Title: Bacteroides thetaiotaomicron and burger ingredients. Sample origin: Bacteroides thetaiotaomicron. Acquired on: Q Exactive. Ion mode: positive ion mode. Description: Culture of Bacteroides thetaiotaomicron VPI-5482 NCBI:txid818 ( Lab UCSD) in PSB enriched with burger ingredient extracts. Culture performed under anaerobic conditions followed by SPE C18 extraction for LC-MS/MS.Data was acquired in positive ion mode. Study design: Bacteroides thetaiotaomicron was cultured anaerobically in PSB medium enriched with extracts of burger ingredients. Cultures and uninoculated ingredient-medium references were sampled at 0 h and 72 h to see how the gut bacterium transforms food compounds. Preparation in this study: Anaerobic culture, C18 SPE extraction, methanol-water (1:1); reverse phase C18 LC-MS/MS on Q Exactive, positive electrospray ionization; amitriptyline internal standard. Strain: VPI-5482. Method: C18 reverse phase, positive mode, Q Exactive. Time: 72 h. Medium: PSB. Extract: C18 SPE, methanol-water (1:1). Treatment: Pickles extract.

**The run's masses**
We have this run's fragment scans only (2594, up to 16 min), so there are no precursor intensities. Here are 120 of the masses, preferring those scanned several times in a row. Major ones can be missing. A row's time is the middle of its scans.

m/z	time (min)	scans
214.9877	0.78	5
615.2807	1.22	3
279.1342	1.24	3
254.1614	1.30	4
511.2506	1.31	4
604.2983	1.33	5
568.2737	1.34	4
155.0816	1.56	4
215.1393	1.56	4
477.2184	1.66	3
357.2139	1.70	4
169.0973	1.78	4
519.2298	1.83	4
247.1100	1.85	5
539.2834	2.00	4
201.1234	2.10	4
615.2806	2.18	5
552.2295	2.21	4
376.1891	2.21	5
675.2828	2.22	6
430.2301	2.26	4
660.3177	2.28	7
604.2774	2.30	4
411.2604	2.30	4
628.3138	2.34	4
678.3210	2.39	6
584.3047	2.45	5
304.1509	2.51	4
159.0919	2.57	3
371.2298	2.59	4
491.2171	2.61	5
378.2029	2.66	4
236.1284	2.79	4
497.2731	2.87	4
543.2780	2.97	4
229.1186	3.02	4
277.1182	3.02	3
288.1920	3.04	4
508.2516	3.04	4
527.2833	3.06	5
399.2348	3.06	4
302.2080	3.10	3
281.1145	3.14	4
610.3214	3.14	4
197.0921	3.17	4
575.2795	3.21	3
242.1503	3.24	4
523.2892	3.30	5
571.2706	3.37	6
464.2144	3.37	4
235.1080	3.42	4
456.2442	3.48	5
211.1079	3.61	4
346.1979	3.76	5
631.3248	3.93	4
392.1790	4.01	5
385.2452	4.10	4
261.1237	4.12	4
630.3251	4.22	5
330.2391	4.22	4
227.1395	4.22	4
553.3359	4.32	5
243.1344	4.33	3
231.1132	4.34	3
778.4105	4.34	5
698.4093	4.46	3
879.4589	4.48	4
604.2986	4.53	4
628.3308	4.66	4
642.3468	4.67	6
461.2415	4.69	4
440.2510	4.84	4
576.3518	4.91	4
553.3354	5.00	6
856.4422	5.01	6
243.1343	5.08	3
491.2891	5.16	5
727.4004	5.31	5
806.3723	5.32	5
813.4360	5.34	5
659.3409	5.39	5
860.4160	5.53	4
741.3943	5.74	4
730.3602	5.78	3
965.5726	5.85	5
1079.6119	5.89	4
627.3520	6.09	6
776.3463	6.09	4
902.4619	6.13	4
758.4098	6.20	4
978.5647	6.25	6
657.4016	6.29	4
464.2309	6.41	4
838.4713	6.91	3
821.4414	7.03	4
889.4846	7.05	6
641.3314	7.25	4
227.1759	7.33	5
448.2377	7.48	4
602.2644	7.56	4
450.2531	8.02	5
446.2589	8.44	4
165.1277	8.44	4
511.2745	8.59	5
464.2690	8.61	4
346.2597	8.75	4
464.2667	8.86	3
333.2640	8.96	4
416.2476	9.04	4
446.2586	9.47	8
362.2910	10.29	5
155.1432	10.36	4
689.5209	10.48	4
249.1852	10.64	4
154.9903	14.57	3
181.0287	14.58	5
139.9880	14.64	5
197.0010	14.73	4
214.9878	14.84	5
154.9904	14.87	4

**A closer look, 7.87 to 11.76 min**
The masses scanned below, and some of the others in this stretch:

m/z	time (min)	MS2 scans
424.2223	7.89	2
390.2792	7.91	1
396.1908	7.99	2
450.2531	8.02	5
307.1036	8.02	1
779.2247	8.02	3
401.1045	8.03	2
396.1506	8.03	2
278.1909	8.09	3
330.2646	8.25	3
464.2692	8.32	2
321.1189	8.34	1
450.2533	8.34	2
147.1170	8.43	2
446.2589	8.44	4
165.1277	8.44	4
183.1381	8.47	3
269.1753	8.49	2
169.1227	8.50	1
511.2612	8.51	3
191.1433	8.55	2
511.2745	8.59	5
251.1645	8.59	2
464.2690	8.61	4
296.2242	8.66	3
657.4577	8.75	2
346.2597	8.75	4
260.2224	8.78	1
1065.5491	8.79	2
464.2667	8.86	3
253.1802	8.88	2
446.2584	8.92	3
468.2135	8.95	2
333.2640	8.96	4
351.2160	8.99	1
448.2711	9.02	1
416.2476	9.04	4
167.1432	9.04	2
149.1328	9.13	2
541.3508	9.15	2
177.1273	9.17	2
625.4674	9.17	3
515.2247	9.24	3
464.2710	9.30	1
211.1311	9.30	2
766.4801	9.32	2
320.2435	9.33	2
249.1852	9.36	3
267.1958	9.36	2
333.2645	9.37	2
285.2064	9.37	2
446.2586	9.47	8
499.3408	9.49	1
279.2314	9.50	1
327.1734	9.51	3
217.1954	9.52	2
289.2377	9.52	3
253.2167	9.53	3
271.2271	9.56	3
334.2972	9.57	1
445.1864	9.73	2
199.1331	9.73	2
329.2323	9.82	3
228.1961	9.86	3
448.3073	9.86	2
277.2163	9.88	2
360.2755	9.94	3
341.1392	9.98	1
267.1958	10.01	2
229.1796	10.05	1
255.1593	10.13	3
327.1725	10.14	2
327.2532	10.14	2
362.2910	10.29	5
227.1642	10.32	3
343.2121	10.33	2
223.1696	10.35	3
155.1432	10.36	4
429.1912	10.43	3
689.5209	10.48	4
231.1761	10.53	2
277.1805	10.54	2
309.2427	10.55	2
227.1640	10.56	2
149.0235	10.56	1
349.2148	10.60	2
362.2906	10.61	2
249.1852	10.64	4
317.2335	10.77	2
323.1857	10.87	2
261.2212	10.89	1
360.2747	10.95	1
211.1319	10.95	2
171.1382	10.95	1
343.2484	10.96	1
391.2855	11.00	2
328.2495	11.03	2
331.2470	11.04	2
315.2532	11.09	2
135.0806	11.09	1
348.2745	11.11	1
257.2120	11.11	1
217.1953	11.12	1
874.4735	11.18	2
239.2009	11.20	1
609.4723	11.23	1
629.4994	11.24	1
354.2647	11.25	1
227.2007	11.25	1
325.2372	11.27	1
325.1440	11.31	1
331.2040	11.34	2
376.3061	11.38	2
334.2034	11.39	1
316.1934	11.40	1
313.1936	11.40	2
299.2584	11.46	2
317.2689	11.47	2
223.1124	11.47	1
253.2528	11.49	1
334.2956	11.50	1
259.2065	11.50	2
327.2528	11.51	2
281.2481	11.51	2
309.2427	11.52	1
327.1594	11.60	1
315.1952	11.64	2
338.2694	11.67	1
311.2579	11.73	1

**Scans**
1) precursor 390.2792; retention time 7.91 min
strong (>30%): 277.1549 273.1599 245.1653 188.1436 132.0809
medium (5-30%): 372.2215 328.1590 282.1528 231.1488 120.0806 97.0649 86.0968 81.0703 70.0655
Fragments with one fitting formula: 132.0809 C9H10N+, 120.0806 C8H10N+, 97.0649 C6H9O+, 86.0968 C5H12N+, 81.0703 C6H9+, 70.0655 C4H8N+.

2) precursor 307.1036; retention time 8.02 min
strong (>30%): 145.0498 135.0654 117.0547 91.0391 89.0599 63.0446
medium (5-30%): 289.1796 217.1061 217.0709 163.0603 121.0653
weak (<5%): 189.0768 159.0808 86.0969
[M+H]+ of C12H18O9; best candidate, uncertain: CC(O)C(=O)OC(C)C(=O)OC(C)C(=O)OC(C)C(=O)O.
Possible structures for C12H18O9 [M+H]+ (probability): 0.68 CC(O)C(=O)OC(C)C(=O)OC(C)C(=O)OC(C)C(=O)O; 0.05 CC(O)C(=O)OC(C)C(=O)OCCC(=O)OCCC(=O)O; 0.27 none of these
Assigned peaks: 217.0709 C9H13O6+ loss of C3H6O3; 189.0768 C8H13O5+ loss of C4H6O4; 163.0603 C6H11O5+ loss of C6H8O4; 159.0808 C11H11O+; 145.0498 C6H9O4+ loss of C6H10O5; 135.0654 C5H11O4+ loss of C7H8O5; 121.0653 C8H9O+ loss of C4H10O8; 117.0547 C5H9O3+ loss of C7H10O6; 91.0391 C3H7O3+; 89.0599 C4H9O2+; 63.0446 C2H7O2+

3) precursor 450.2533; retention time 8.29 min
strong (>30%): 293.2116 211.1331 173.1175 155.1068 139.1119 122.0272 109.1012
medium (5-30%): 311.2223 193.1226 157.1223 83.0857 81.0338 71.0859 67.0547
Likely formula C21H39NO7S ([M+H]+, ion C21H40NO7S+).
Assigned peaks: 311.2223 C18H31O4+ loss of C3H9NO3S; 293.2116 C18H29O3+; 211.1331 C12H19O3+; 193.1226 C12H17O2+; 173.1175 C9H17O3+; 157.1223 C9H17O2+; 155.1068 C9H15O2+; 139.1119 C9H15O+; 122.0272 C3H8NO2S+; 109.1012 C8H13+; 83.0857 C6H11+; 81.0338 C5H5O+; 71.0859 C5H11+; 67.0547 C5H7+

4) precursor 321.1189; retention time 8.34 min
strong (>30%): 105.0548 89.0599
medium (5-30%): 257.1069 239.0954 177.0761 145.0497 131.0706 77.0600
Tentative composition C13H21O9+.
Possible structures for C13H20O9 [M+H]+ (probability): 0.13 COC(=O)C(C)OC(=O)C(C)OC(=O)C(C)OC(=O)C(C)O (in silico); 0.87 none of these
Assigned peaks: 177.0761 C7H13O5+ loss of C6H8O4; 145.0497 C6H9O4+ loss of C7H12O5; 131.0706 C6H11O3+ loss of C7H10O6; 105.0548 C4H9O3+; 89.0599 C4H9O2+; 77.0600 C3H9O2+

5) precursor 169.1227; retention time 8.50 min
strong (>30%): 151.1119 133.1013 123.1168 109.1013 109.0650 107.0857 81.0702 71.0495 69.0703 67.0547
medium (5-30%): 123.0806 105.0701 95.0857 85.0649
Neutral formula C10H18O3 ([M+H-H2O]+); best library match 3-hydroxy-4-decenoic acid, SMILES CCCCCC=CC(O)CC(=O)O.
Assigned peaks: 151.1119 C10H15O+ loss of H2O; 133.1013 C10H13+ loss of 2 H2O; 123.1168 C9H15+ loss of CH2O2; 123.0806 C8H11O+ loss of C2H6O; 109.1013 C8H13+ loss of C2H4O2; 109.0650 C7H9O+ loss of C3H8O; 107.0857 C8H11+ loss of C2H6O2; 105.0701 C8H9+; 95.0857 C7H11+ loss of C3H6O2; 85.0649 C5H9O+ loss of C5H8O; 81.0702 C6H9+ loss of C4H8O2; 71.0495 C4H7O+ loss of C6H10O; 69.0703 C5H9+ loss of C5H8O2; 67.0547 C5H7+ loss of C5H10O2

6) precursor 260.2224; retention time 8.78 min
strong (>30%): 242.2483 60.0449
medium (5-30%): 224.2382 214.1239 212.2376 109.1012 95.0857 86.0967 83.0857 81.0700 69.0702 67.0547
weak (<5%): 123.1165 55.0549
Fragments with one fitting formula: 86.0967 C5H12N+, 83.0857 C6H11+, 69.0702 C5H9+, 60.0449 C2H6NO+.

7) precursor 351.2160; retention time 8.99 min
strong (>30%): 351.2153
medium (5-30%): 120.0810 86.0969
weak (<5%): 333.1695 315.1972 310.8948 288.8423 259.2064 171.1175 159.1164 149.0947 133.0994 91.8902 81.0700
Fragments with one fitting formula: 171.1175 C13H15+, 159.1164 C12H15+, 120.0810 C8H10N+, 86.0969 C5H12N+, 81.0700 C6H9+.

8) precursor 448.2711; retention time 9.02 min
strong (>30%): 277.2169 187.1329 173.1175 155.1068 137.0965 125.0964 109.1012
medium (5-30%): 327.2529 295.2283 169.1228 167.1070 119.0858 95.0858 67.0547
Likely formula C22H41NO6S ([M+H]+, ion C22H42NO6S+).
Assigned peaks: 327.2529 C19H35O4+ loss of C3H7NO2S; 295.2283 C18H31O3+ loss of C4H11NO3S; 277.2169 C18H29O2+; 187.1329 C10H19O3+; 173.1175 C9H17O3+; 169.1228 C10H17O2+; 167.1070 C10H15O2+; 155.1068 C9H15O2+; 137.0965 C9H13O+; 125.0964 C8H13O+; 119.0858 C9H11+; 109.1012 C8H13+; 95.0858 C7H11+; 67.0547 C5H7+

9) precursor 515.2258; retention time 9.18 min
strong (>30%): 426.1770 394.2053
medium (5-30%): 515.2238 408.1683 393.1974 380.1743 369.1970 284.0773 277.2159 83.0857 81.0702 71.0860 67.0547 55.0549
Fragments with one fitting formula: 83.0857 C6H11+, 81.0702 C6H9+, 71.0860 C5H11+, 67.0547 C5H7+, 55.0549 C4H7+.

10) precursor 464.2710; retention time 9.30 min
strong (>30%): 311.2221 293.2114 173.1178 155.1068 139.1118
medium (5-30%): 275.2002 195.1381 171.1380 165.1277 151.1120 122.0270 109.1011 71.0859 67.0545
Fragments with one fitting formula: 173.1178 C9H17O3+, 171.1380 C10H19O2+, 165.1277 C11H17O+, 155.1068 C9H15O2+, 151.1120 C10H15O+, 139.1118 C9H15O+, 109.1011 C8H13+, 71.0859 C5H11+, 67.0545 C5H7+.

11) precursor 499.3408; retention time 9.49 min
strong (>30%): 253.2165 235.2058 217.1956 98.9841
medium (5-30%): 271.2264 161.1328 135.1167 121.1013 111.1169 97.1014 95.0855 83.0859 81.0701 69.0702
Fragments with one fitting formula: 161.1328 C12H17+, 135.1167 C10H15+, 121.1013 C9H13+, 111.1169 C8H15+, 97.1014 C7H13+, 95.0855 C7H11+, 83.0859 C6H11+, 81.0701 C6H9+, 69.0702 C5H9+. Tentative formulas, best first: C31H47O5+, score 0.32.

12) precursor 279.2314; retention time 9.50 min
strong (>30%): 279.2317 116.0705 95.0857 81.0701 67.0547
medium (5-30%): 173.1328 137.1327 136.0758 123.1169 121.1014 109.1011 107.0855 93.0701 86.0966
Fragments with one fitting formula: 137.1327 C10H17+, 123.1169 C9H15+, 121.1014 C9H13+, 109.1011 C8H13+, 107.0855 C8H11+, 95.0857 C7H11+, 93.0701 C7H9+, 86.0966 C5H12N+, 81.0701 C6H9+, 67.0547 C5H7+.

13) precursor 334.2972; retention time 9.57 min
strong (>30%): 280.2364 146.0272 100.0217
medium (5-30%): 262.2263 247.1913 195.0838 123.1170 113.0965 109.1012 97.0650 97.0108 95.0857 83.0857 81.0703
Fragments with one fitting formula: 123.1170 C9H15+, 113.0965 C7H13O+, 109.1012 C8H13+, 97.0650 C6H9O+, 95.0857 C7H11+, 83.0857 C6H11+, 81.0703 C6H9+.

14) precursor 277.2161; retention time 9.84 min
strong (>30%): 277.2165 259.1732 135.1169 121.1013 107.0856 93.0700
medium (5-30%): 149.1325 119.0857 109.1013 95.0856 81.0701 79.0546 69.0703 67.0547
Composition C18H29O2+; not identified further.
Assigned peaks: 277.2165 C18H29O2+ precursor; 149.1325 C11H17+ loss of C7H12O2; 135.1169 C10H15+ loss of C8H14O2; 121.1013 C9H13+ loss of C9H16O2; 119.0857 C9H11+ loss of C9H18O2; 109.1013 C8H13+ loss of C10H16O2; 107.0856 C8H11+ loss of C10H18O2; 95.0856 C7H11+ loss of C11H18O2; 93.0700 C7H9+ loss of C11H20O2; 81.0701 C6H9+ loss of C12H20O2; 79.0546 C6H7+ loss of C12H22O2; 69.0703 C5H9+; 67.0547 C5H7+

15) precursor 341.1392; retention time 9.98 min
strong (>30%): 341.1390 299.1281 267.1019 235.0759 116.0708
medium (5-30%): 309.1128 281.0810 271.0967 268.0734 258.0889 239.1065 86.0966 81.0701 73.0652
Losses from the precursor: CH4O to 309.1128, C2H2O to 299.1281. Fragments with one fitting formula: 116.0708 C5H10NO2+, 86.0966 C5H12N+, 81.0701 C6H9+, 73.0652 C4H9O+.

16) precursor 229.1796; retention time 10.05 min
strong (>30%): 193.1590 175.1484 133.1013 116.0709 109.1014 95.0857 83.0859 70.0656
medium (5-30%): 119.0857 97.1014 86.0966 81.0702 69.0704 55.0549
Losses from the precursor: 2 H2O to 193.1590, 3 H2O to 175.1484. Fragments with one fitting formula: 109.1014 C8H13+, 97.1014 C7H13+, 95.0857 C7H11+, 83.0859 C6H11+, 81.0702 C6H9+, 69.0704 C5H9+, 55.0549 C4H7+.

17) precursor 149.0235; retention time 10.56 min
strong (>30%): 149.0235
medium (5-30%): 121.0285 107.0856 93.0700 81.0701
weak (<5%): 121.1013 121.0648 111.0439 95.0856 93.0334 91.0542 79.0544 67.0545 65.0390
Composition C8H5O3+; not identified further.

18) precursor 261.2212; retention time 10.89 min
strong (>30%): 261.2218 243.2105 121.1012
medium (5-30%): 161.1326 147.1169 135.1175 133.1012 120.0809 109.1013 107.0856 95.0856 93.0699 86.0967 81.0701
Losses from the precursor: H2O to 243.2105. Fragments with one fitting formula: 161.1326 C12H17+, 147.1169 C11H15+, 135.1175 C10H15+, 133.1012 C10H13+, 121.1012 C9H13+, 109.1013 C8H13+, 107.0856 C8H11+, 95.0856 C7H11+, 93.0699 C7H9+, 81.0701 C6H9+.

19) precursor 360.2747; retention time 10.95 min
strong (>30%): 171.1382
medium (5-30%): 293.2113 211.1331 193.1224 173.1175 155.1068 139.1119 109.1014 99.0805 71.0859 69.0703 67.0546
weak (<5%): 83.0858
Likely formula C19H34O5 ([M+NH4]+, ion C19H38NO5+).
Assigned peaks: 293.2113 C18H29O3+; 193.1224 C12H17O2+; 173.1175 C9H17O3+ loss of C10H21NO2; 171.1382 C10H19O2+ loss of C9H19NO3; 155.1068 C9H15O2+; 139.1119 C9H15O+; 109.1014 C8H13+; 99.0805 C6H11O+; 83.0858 C6H11+; 71.0859 C5H11+; 69.0703 C5H9+; 67.0546 C5H7+

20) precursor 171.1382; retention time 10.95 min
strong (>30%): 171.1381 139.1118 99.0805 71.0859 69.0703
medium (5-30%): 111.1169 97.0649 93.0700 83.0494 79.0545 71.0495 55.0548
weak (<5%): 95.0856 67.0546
Composition C10H19O2+; not identified further.
Assigned peaks: 171.1381 C10H19O2+ precursor; 139.1118 C9H15O+ loss of CH4O; 111.1169 C8H15+ loss of C2H4O2; 99.0805 C6H11O+ loss of C4H8O; 97.0649 C6H9O+ loss of C4H10O; 95.0856 C7H11+ loss of C3H8O2; 93.0700 C7H9+; 83.0494 C5H7O+ loss of C5H12O; 79.0545 C6H7+; 71.0859 C5H11+ loss of C5H8O2; 71.0495 C4H7O+ loss of C6H12O; 69.0703 C5H9+ loss of C5H10O2; 67.0546 C5H7+ loss of C5H12O2; 55.0548 C4H7+ loss of C6H12O2

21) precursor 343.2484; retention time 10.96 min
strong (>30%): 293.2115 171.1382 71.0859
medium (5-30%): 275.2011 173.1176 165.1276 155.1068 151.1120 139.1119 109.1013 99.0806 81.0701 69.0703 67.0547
Appears at about the same time as scan 19, and the two masses fit one molecule, C19H34O5, as [M+NH4]+ there and [M+H]+ here. Tentatively the lipid FA 18:2;O3 methyl ester (C19H34O5, [M+H]+).
Assigned peaks: 293.2115 C18H29O3+; 275.2011 C18H27O2+; 173.1176 C9H17O3+ loss of C10H18O2; 171.1382 C10H19O2+ loss of C9H16O3; 165.1276 C11H17O+ loss of C8H18O4; 155.1068 C9H15O2+ loss of C10H20O3; 151.1120 C10H15O+ loss of C9H20O4; 139.1119 C9H15O+; 109.1013 C8H13+; 99.0806 C6H11O+; 81.0701 C6H9+; 71.0859 C5H11+; 69.0703 C5H9+; 67.0547 C5H7+

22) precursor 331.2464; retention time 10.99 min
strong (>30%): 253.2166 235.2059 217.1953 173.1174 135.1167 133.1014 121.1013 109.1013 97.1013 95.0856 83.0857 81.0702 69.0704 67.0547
Fragments with one fitting formula: 173.1174 C9H17O3+, 135.1167 C10H15+, 133.1014 C10H13+, 121.1013 C9H13+, 109.1013 C8H13+, 97.1013 C7H13+, 95.0856 C7H11+, 83.0857 C6H11+, 81.0702 C6H9+, 69.0704 C5H9+, 67.0547 C5H7+.

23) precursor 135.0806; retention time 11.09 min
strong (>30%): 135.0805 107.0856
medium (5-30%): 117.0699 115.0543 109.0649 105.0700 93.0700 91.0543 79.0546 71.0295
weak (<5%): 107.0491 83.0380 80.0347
Composition C9H11O+; not identified further.
Assigned peaks: 135.0805 C9H11O+ precursor; 117.0699 C9H9+ loss of H2O; 109.0649 C7H9O+ loss of C2H2; 107.0856 C8H11+ loss of CO; 107.0491 C7H7O+ loss of C2H4; 105.0700 C8H9+ loss of CH2O; 93.0700 C7H9+ loss of C2H2O; 91.0543 C7H7+ loss of C2H4O; 79.0546 C6H7+ loss of C3H4O

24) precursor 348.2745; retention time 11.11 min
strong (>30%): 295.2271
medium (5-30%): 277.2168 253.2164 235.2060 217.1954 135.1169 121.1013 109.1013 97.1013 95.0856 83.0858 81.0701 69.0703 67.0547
Likely formula C18H34O5 ([M+NH4]+, ion C18H38NO5+).
Assigned peaks: 295.2271 C18H31O3+ loss of 2 H2O + NH3; 277.2168 C18H29O2+; 253.2164 C16H29O2+; 235.2060 C16H27O+; 217.1954 C16H25+; 135.1169 C10H15+; 121.1013 C9H13+; 109.1013 C8H13+; 97.1013 C7H13+; 95.0856 C7H11+; 83.0858 C6H11+; 81.0701 C6H9+; 69.0703 C5H9+; 67.0547 C5H7+

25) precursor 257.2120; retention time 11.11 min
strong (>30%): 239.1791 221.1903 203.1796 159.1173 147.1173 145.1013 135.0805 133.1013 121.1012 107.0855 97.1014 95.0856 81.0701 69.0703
Composition C15H29O3+; not identified further.
Assigned peaks: 221.1903 C15H25O+ loss of 2 H2O; 203.1796 C15H23+ loss of 3 H2O; 159.1173 C12H15+; 135.0805 C9H11O+; 133.1013 C10H13+; 121.1012 C9H13+; 107.0855 C8H11+; 97.1014 C7H13+ loss of C8H16O3; 95.0856 C7H11+ loss of C8H18O3; 81.0701 C6H9+ loss of C9H20O3; 69.0703 C5H9+ loss of C10H20O3

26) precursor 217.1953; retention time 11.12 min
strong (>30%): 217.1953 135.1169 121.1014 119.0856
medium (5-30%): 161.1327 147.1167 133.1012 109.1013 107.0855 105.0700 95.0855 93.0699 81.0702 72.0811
Composition C16H25+; not identified further.
Assigned peaks: 217.1953 C16H25+ precursor; 161.1327 C12H17+ loss of C4H8; 147.1167 C11H15+ loss of C5H10; 135.1169 C10H15+ loss of C6H10; 133.1012 C10H13+ loss of C6H12; 121.1014 C9H13+ loss of C7H12; 119.0856 C9H11+ loss of C7H14; 109.1013 C8H13+ loss of C8H12; 107.0855 C8H11+ loss of C8H14; 105.0700 C8H9+ loss of C8H16; 95.0855 C7H11+ loss of C9H14; 93.0699 C7H9+ loss of C9H16; 81.0702 C6H9+ loss of C10H16

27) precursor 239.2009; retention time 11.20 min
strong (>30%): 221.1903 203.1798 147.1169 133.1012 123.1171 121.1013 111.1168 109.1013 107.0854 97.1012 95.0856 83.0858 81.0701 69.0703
Composition C15H27O2+; not identified further.
Assigned peaks: 221.1903 C15H25O+ loss of H2O; 203.1798 C15H23+ loss of 2 H2O; 123.1171 C9H15+ loss of C6H12O2; 121.1013 C9H13+ loss of C6H14O2; 111.1168 C8H15+ loss of C7H12O2; 109.1013 C8H13+ loss of C7H14O2; 107.0854 C8H11+ loss of C7H16O2; 97.1012 C7H13+ loss of C8H14O2; 95.0856 C7H11+ loss of C8H16O2; 83.0858 C6H11+ loss of C9H16O2; 81.0701 C6H9+ loss of C9H18O2; 69.0703 C5H9+ loss of C10H18O2

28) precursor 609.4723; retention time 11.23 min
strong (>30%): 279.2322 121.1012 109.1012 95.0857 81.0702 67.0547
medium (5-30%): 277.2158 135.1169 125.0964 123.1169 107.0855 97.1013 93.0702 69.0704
Tentative composition C36H65O7+. Another ion of the same compound would help confirm this.
Assigned peaks: 279.2322 C18H31O2+; 277.2158 C18H29O2+; 135.1169 C10H15+; 125.0964 C8H13O+; 123.1169 C9H15+; 121.1012 C9H13+; 109.1012 C8H13+; 107.0855 C8H11+; 97.1013 C7H13+; 95.0857 C7H11+; 93.0702 C7H9+; 81.0702 C6H9+; 69.0704 C5H9+; 67.0547 C5H7+

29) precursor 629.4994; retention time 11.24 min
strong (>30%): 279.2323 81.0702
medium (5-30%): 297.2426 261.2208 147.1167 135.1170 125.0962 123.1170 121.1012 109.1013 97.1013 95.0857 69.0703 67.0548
Composition C36H69O8+; not identified further.
Assigned peaks: 297.2426 C18H33O3+; 279.2323 C18H31O2+; 261.2208 C18H29O+; 147.1167 C11H15+; 135.1170 C10H15+; 125.0962 C8H13O+; 123.1170 C9H15+; 121.1012 C9H13+; 109.1013 C8H13+; 97.1013 C7H13+; 95.0857 C7H11+; 81.0702 C6H9+; 69.0703 C5H9+; 67.0548 C5H7+

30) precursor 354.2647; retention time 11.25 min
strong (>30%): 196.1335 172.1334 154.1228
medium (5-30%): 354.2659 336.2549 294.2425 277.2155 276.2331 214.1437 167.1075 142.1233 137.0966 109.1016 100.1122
Composition C20H36NO4+; not identified further.
Assigned peaks: 354.2659 C20H36NO4+ precursor; 336.2549 C20H34NO3+ loss of H2O; 294.2425 C18H32NO2+ loss of C2H4O2; 277.2155 C18H29O2+ loss of C2H7NO2; 276.2331 C18H30NO+ loss of C2H6O3; 214.1437 C11H20NO3+ loss of C9H16O; 196.1335 C11H18NO2+ loss of C9H18O2; 172.1334 C9H18NO2+ loss of C11H18O2; 167.1075 C10H15O2+ loss of C10H21NO2; 154.1228 C9H16NO+; 142.1233 C8H16NO+; 137.0966 C9H13O+; 109.1016 C8H13+; 100.1122 C6H14N+

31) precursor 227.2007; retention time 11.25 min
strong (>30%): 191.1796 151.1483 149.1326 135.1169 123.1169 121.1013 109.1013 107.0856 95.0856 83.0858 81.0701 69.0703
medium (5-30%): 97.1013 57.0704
FA 14:1, C14H26O2, [M+H]+ (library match).
Assigned peaks: 191.1796 C14H23+ loss of 2 H2O; 149.1326 C11H17+; 123.1169 C9H15+ loss of C5H12O2; 121.1013 C9H13+; 109.1013 C8H13+ loss of C6H14O2; 107.0856 C8H11+; 97.1013 C7H13+ loss of C7H14O2; 95.0856 C7H11+ loss of C7H16O2; 83.0858 C6H11+ loss of C8H16O2; 81.0701 C6H9+ loss of C8H18O2; 69.0703 C5H9+ loss of C9H18O2; 57.0704 C4H9+ loss of C10H18O2

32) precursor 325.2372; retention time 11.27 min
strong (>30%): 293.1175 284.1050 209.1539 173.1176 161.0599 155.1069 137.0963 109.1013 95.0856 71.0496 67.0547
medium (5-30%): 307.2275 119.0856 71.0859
Likely formula C19H32O4 ([M+H]+, ion C19H33O4+).
Assigned peaks: 307.2275 C19H31O3+ loss of H2O; 209.1539 C13H21O2+ loss of C6H12O2; 173.1176 C9H17O3+ loss of C10H16O; 161.0599 C10H9O2+; 155.1069 C9H15O2+ loss of C10H18O2; 137.0963 C9H13O+ loss of C10H20O3; 119.0856 C9H11+; 109.1013 C8H13+; 95.0856 C7H11+; 71.0859 C5H11+; 71.0496 C4H7O+; 67.0547 C5H7+

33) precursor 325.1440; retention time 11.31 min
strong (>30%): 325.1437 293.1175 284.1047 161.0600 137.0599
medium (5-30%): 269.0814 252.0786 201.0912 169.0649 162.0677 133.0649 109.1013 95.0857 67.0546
Composition C20H21O4+; not identified further.
Assigned peaks: 325.1437 C20H21O4+ precursor; 293.1175 C19H17O3+ loss of CH4O; 284.1047 C17H16O4+•; 269.0814 C16H13O4+ loss of C4H8; 252.0786 C16H12O3+•; 201.0912 C13H13O2+ loss of C7H8O2; 169.0649 C12H9O+ loss of C8H12O3; 162.0677 C10H10O2+•; 161.0600 C10H9O2+ loss of C10H12O2; 137.0599 C8H9O2+ loss of C12H12O2; 133.0649 C9H9O+ loss of C11H12O3; 109.1013 C8H13+; 95.0857 C7H11+; 67.0546 C5H7+

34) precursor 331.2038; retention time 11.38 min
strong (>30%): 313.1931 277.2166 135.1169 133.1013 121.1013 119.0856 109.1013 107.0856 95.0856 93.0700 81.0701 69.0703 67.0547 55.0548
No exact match. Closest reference: FA 18:1;O2 ([M+H-H2O]+ 297.2424), shifted by +33.9610 (+Cl -H). That gives C18H32ClO3+. The formula is firmer than the structure.
Assigned peaks: 313.1931 C18H30ClO2+ loss of H2O; 135.1169 C10H15+ loss of C8H17ClO3; 133.1013 C10H13+; 121.1013 C9H13+; 119.0856 C9H11+; 109.1013 C8H13+; 107.0856 C8H11+; 95.0856 C7H11+; 93.0700 C7H9+; 81.0701 C6H9+; 69.0703 C5H9+; 67.0547 C5H7+; 55.0548 C4H7+

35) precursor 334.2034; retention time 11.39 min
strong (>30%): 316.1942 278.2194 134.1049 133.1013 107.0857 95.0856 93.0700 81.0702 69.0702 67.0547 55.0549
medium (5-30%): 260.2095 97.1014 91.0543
Fragments with one fitting formula: 133.1013 C10H13+, 107.0857 C8H11+, 97.1014 C7H13+, 95.0856 C7H11+, 93.0700 C7H9+, 91.0543 C7H7+, 81.0702 C6H9+, 69.0702 C5H9+, 67.0547 C5H7+, 55.0549 C4H7+.

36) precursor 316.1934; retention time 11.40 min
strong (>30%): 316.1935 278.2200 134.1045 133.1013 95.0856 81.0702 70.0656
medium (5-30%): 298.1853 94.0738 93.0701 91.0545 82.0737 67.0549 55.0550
Fragments with one fitting formula: 95.0856 C7H11+, 93.0701 C7H9+, 91.0545 C7H7+, 81.0702 C6H9+, 70.0656 C4H8N+, 67.0549 C5H7+.

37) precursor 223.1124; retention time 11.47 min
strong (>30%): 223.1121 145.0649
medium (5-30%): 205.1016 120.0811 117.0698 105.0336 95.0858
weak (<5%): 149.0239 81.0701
Likely formula C16H14O ([M+H]+, ion C16H15O+).
Possible structures for C16H14O [M+H]+ (probability): 0.09 4-phenyl-3,4-dihydro-2H-naphthalen-1-one, O=C1CCC(c2ccccc2)c2ccccc21; 0.07 Dypnone, CC(=CC(=O)c1ccccc1)c1ccccc1; 0.84 none of these
Assigned peaks: 223.1121 C16H15O+ precursor; 205.1016 C16H13+ loss of H2O; 145.0649 C10H9O+ loss of C6H6; 117.0698 C9H9+ loss of C7H6O; 105.0336 C7H5O+ loss of C9H10; 81.0701 C6H9+ loss of C10H6O

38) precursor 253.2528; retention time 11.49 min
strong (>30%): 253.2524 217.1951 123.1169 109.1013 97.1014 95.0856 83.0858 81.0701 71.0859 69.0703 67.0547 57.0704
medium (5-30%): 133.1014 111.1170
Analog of FA 18:1; mass difference -30.0106, -CH2O. Ion C17H33O+, neutral C17H32O. Treat the relationship as a lead only.
Assigned peaks: 253.2524 C17H33O+ precursor; 123.1169 C9H15+ loss of C8H18O; 111.1170 C8H15+ loss of C9H18O; 109.1013 C8H13+ loss of C9H20O; 97.1014 C7H13+ loss of C10H20O; 95.0856 C7H11+ loss of C10H22O; 83.0858 C6H11+ loss of C11H22O; 81.0701 C6H9+ loss of C11H24O; 71.0859 C5H11+ loss of C12H22O; 69.0703 C5H9+ loss of C12H24O; 67.0547 C5H7+ loss of C12H26O; 57.0704 C4H9+ loss of C13H24O

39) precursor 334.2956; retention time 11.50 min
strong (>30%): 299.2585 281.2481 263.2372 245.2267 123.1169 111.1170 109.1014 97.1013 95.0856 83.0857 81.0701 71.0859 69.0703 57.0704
C18H36O4, [M+NH4]+: 9,10-Dihydroxystearic acid or an isomer (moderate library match). CCCCCCCCC(O)C(O)CCCCCCCC(=O)O In shorthand, FA 18:0;O2. Chain isomers are possible.
Assigned peaks: 299.2585 C18H35O3+ loss of H2O + NH3; 281.2481 C18H33O2+ loss of 2 H2O + NH3; 263.2372 C18H31O+; 245.2267 C18H29+; 109.1014 C8H13+; 97.1013 C7H13+; 95.0856 C7H11+; 83.0857 C6H11+; 81.0701 C6H9+; 71.0859 C5H11+; 69.0703 C5H9+; 57.0704 C4H9+

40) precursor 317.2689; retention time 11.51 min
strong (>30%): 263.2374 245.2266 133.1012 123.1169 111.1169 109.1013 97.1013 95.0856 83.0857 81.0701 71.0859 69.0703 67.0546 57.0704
Comes out with scan 39, and together they fit one molecule, C18H36O4, as [M+NH4]+ there and [M+H]+ here. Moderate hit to 9,10-Dihydroxystearic acid, CCCCCCCCC(O)C(O)CCCCCCCC(=O)O; C18H36O4 as [M+H]+. The formula is firmer than the structure. Lipid shorthand: FA 18:0;O2. Chain isomers are possible.
Assigned peaks: 263.2374 C18H31O+ loss of 3 H2O; 109.1013 C8H13+; 97.1013 C7H13+; 95.0856 C7H11+; 83.0857 C6H11+; 81.0701 C6H9+; 71.0859 C5H11+; 69.0703 C5H9+; 67.0546 C5H7+; 57.0704 C4H9+

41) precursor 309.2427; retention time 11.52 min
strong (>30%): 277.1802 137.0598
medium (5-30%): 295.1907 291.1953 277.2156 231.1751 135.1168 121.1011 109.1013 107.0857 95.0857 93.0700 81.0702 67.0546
Composition C19H33O3+; not identified further.
Assigned peaks: 277.2156 C18H29O2+ loss of CH4O; 231.1751 C16H23O+; 137.0598 C8H9O2+ loss of C11H24O; 135.1168 C10H15+ loss of C9H18O3; 121.1011 C9H13+ loss of C10H20O3; 109.1013 C8H13+; 107.0857 C8H11+; 95.0857 C7H11+; 93.0700 C7H9+; 81.0702 C6H9+; 67.0546 C5H7+

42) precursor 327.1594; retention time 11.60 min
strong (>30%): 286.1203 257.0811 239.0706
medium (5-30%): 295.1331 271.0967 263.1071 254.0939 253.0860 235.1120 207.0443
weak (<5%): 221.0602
Composition C20H23O4+; not identified further.
Assigned peaks: 295.1331 C19H19O3+ loss of CH4O; 286.1203 C17H18O4+•; 271.0967 C16H15O4+ loss of C4H8; 263.1071 C18H15O2+; 257.0811 C15H13O4+ loss of C5H10; 254.0939 C16H14O3+•; 253.0860 C16H13O3+ loss of C4H10O; 239.0706 C15H11O3+ loss of C5H12O; 235.1120 C17H15O+ loss of C3H8O3

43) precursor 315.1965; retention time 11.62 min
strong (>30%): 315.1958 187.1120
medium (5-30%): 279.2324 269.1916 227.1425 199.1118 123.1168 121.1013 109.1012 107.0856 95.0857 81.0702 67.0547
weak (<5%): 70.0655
Likely formula C20H26O3 ([M+H]+, ion C20H27O3+).
Possible structures for C20H26O3 [M+H]+ (probability): 0.19 CC(C)c1ccc2c(c1)C(=O)CC1C(C)(C(=O)O)CCCC21C; 0.11 CC(C)c1ccc2c(c1)C(=O)CC1C(C)(OC=O)CCCC21C; 0.04 CC(C)c1ccc2c(c1)CC(=O)C1C(C)(C(=O)O)CCCC21C; 0.03 CC(C)c1ccc2c(c1)C(=O)CC1(C)C(C(=O)O)CCCC21C; 0.63 none of these
Assigned peaks: 315.1958 C20H27O3+ precursor; 227.1425 C16H19O+ loss of C4H8O2; 199.1118 C14H15O+ loss of C6H12O2; 187.1120 C13H15O+ loss of C7H12O2; 123.1168 C9H15+ loss of C11H12O3; 121.1013 C9H13+ loss of C11H14O3; 109.1012 C8H13+; 107.0856 C8H11+; 95.0857 C7H11+; 81.0702 C6H9+; 67.0547 C5H7+

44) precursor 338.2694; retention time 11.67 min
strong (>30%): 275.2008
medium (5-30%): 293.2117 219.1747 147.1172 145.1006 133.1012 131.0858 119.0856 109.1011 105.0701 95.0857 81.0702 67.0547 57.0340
Composition C20H36NO3+; not identified further.
Assigned peaks: 293.2117 C18H29O3+ loss of C2H7N; 275.2008 C18H27O2+; 219.1747 C15H23O+ loss of C5H13NO2; 147.1172 C11H15+ loss of C9H21NO3; 145.1006 C11H13+; 133.1012 C10H13+; 131.0858 C10H11+; 119.0856 C9H11+; 109.1011 C8H13+; 105.0701 C8H9+; 95.0857 C7H11+; 81.0702 C6H9+; 67.0547 C5H7+; 57.0340 C3H5O+

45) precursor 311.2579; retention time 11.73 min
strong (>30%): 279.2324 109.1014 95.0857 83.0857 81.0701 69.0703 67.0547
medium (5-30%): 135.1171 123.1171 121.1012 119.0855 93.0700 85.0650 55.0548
Composition C19H35O3+; not identified further.
Assigned peaks: 279.2324 C18H31O2+ loss of CH4O; 135.1171 C10H15+ loss of C9H20O3; 123.1171 C9H15+ loss of C10H20O3; 121.1012 C9H13+ loss of C10H22O3; 119.0855 C9H11+; 109.1014 C8H13+; 95.0857 C7H11+; 93.0700 C7H9+; 85.0650 C5H9O+; 83.0857 C6H11+; 81.0701 C6H9+; 69.0703 C5H9+; 67.0547 C5H7+; 55.0548 C4H7+

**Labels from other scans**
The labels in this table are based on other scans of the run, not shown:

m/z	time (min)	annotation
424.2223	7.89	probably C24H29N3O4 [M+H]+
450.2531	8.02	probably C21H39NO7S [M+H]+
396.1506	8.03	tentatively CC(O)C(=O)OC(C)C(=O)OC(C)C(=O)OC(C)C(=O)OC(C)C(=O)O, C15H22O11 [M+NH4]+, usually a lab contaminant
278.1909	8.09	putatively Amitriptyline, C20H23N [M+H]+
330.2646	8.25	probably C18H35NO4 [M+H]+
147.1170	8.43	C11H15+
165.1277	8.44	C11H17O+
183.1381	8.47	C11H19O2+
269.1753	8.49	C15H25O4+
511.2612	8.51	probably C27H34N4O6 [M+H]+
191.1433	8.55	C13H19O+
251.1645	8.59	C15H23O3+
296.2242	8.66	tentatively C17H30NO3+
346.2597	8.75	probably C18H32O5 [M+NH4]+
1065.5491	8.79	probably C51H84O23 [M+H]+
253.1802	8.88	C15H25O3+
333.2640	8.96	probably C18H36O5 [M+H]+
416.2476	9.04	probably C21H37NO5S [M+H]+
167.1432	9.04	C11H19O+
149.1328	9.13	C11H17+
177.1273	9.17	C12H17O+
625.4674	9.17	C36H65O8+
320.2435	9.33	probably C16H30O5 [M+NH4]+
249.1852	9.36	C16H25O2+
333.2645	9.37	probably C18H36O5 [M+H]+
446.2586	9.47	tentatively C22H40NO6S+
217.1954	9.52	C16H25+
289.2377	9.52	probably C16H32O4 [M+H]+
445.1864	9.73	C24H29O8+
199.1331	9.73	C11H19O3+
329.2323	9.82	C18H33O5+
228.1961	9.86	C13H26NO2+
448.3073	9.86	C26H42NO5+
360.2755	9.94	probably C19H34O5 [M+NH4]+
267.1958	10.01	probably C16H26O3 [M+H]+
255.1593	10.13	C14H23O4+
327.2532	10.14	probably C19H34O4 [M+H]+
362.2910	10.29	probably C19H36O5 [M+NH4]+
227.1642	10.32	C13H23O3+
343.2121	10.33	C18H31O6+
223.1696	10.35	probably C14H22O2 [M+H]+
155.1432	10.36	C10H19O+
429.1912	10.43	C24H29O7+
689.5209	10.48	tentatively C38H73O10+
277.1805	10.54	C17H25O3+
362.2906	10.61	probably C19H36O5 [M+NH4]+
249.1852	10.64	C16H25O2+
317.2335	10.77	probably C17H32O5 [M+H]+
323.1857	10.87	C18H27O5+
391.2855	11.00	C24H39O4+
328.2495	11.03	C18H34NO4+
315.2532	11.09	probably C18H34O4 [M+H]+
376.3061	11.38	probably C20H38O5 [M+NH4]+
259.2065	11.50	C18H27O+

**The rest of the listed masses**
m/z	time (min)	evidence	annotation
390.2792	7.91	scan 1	unknown
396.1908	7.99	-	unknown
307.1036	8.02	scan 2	tentatively CC(O)C(=O)OC(C)C(=O)OC(C)C(=O)OC(C)C(=O)O, C12H18O9 [M+H]+
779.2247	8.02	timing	probably [2M+Na]+ of the molecule that gives 396.1506 (C15H22O11), usually a lab contaminant
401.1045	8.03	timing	probably [M+Na]+ of the molecule that gives 396.1506 (C15H22O11), usually a lab contaminant
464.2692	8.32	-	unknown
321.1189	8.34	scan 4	tentatively C13H21O9+
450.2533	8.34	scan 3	probably C21H39NO7S [M+H]+
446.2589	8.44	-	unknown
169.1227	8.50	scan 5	putatively 3-hydroxy-4-decenoic acid, C10H18O3 [M+H-H2O]+
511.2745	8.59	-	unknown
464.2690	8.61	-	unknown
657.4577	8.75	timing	probably [2M+H]+ of the molecule that gives 346.2597 (C18H32O5)
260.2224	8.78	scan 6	unknown
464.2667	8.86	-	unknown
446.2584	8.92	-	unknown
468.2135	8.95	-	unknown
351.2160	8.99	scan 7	unknown
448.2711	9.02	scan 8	probably C22H41NO6S [M+H]+
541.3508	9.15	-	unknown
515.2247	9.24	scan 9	unknown
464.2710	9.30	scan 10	unknown
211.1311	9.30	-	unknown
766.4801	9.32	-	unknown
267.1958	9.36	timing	probably [M+H-2H2O]+ of the molecule that gives 320.2435 (C16H30O5)
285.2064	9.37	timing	probably [M+H-H2O]+ of the molecule that gives 320.2435 (C16H30O5)
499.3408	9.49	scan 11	unknown
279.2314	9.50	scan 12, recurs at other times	unknown (perhaps background, or a peak's tail)
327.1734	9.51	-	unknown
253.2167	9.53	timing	probably [M+H-2H2O]+ of the molecule that gives 289.2377 (C16H32O4)
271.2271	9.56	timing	probably [M+H-H2O]+ of the molecule that gives 289.2377 (C16H32O4)
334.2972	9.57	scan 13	unknown
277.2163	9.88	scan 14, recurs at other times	C18H29O2+ (perhaps background, or a peak's tail)
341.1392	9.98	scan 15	unknown
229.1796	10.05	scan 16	unknown
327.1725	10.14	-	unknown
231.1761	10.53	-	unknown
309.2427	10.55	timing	probably [M+H-2H2O]+ of the molecule that gives 362.2906 (C19H36O5)
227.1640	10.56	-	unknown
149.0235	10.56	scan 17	probably C8H5O3+
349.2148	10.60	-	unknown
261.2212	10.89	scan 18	unknown
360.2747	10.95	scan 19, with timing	probably [M+NH4]+ of the molecule that gives 343.2484 (tentatively FA 18:2;O3 methyl ester)
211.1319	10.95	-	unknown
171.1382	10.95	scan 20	C10H19O2+
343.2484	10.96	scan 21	tentatively FA 18:2;O3 methyl ester, C19H34O5 [M+H]+
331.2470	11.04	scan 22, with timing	probably [M+H]+ of the molecule that gives 348.2745 (C18H34O5)
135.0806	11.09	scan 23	C9H11O+
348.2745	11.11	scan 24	probably C18H34O5 [M+NH4]+
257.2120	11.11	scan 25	C15H29O3+
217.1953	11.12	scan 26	C16H25+
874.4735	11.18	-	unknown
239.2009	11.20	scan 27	C15H27O2+
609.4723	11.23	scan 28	tentatively C36H65O7+
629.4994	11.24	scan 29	C36H69O8+
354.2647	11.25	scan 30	C20H36NO4+
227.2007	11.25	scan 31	putatively FA 14:1, C14H26O2 [M+H]+
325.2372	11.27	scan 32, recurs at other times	probably C19H32O4 [M+H]+ (perhaps background, or a peak's tail)
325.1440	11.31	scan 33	C20H21O4+
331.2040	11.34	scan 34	C18H32ClO3+
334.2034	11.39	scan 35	unknown
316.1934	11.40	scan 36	unknown
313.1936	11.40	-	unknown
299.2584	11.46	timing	probably [M+H-H2O]+ of the molecule that gives 317.2689 (tentatively 9,10-Dihydroxystearic acid or an isomer)
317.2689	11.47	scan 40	tentatively 9,10-Dihydroxystearic acid or an isomer, C18H36O4 [M+H]+
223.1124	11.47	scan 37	probably C16H14O [M+H]+
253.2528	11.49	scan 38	C17H33O+
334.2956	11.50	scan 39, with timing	probably [M+NH4]+ of the molecule that gives 317.2689 (tentatively 9,10-Dihydroxystearic acid or an isomer)
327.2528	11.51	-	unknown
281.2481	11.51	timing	probably [M+H-2H2O]+ of the molecule that gives 317.2689 (tentatively 9,10-Dihydroxystearic acid or an isomer)
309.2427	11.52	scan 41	C19H33O3+
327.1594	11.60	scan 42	C20H23O4+
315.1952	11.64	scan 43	probably C20H26O3 [M+H]+
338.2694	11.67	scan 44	C20H36NO3+
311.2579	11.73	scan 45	C19H35O3+

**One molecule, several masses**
- At 8.03 min, 3 masses probably come from one molecule, tentatively CC(O)C(=O)OC(C)C(=O)OC(C)C(=O)OC(C)C(=O)OC(C)C(=O)O (C15H22O11), usually a lab contaminant: 396.1506 [M+NH4]+, 401.1045 [M+Na]+ and 779.2247 [2M+Na]+.
- At 8.75 min, 2 masses probably come from one molecule, C18H32O5: 346.2597 [M+NH4]+ and 657.4577 [2M+H]+.
- At 9.33 min, 3 masses probably come from one molecule, C16H30O5: 320.2435 [M+NH4]+, 285.2064 [M+H-H2O]+ and 267.1958 [M+H-2H2O]+.
- At 9.52 min, 3 masses probably come from one molecule, C16H32O4: 289.2377 [M+H]+, 271.2271 [M+H-H2O]+ and 253.2167 [M+H-2H2O]+.
- At 10.61 min, 2 masses probably come from one molecule, C19H36O5: 362.2906 [M+NH4]+ and 309.2427 [M+H-2H2O]+.
- At 10.96 min, 2 masses probably come from one molecule, tentatively FA 18:2;O3 methyl ester (C19H34O5): 343.2484 [M+H]+ and 360.2747 [M+NH4]+.
- At 11.11 min, 2 masses probably come from one molecule, C18H34O5: 348.2745 [M+NH4]+ and 331.2470 [M+H]+.
- At 11.47 min, 4 masses probably come from one molecule, tentatively 9,10-Dihydroxystearic acid or an isomer (C18H36O4): 317.2689 [M+H]+, 334.2956 [M+NH4]+, 299.2584 [M+H-H2O]+ and 281.2481 [M+H-2H2O]+.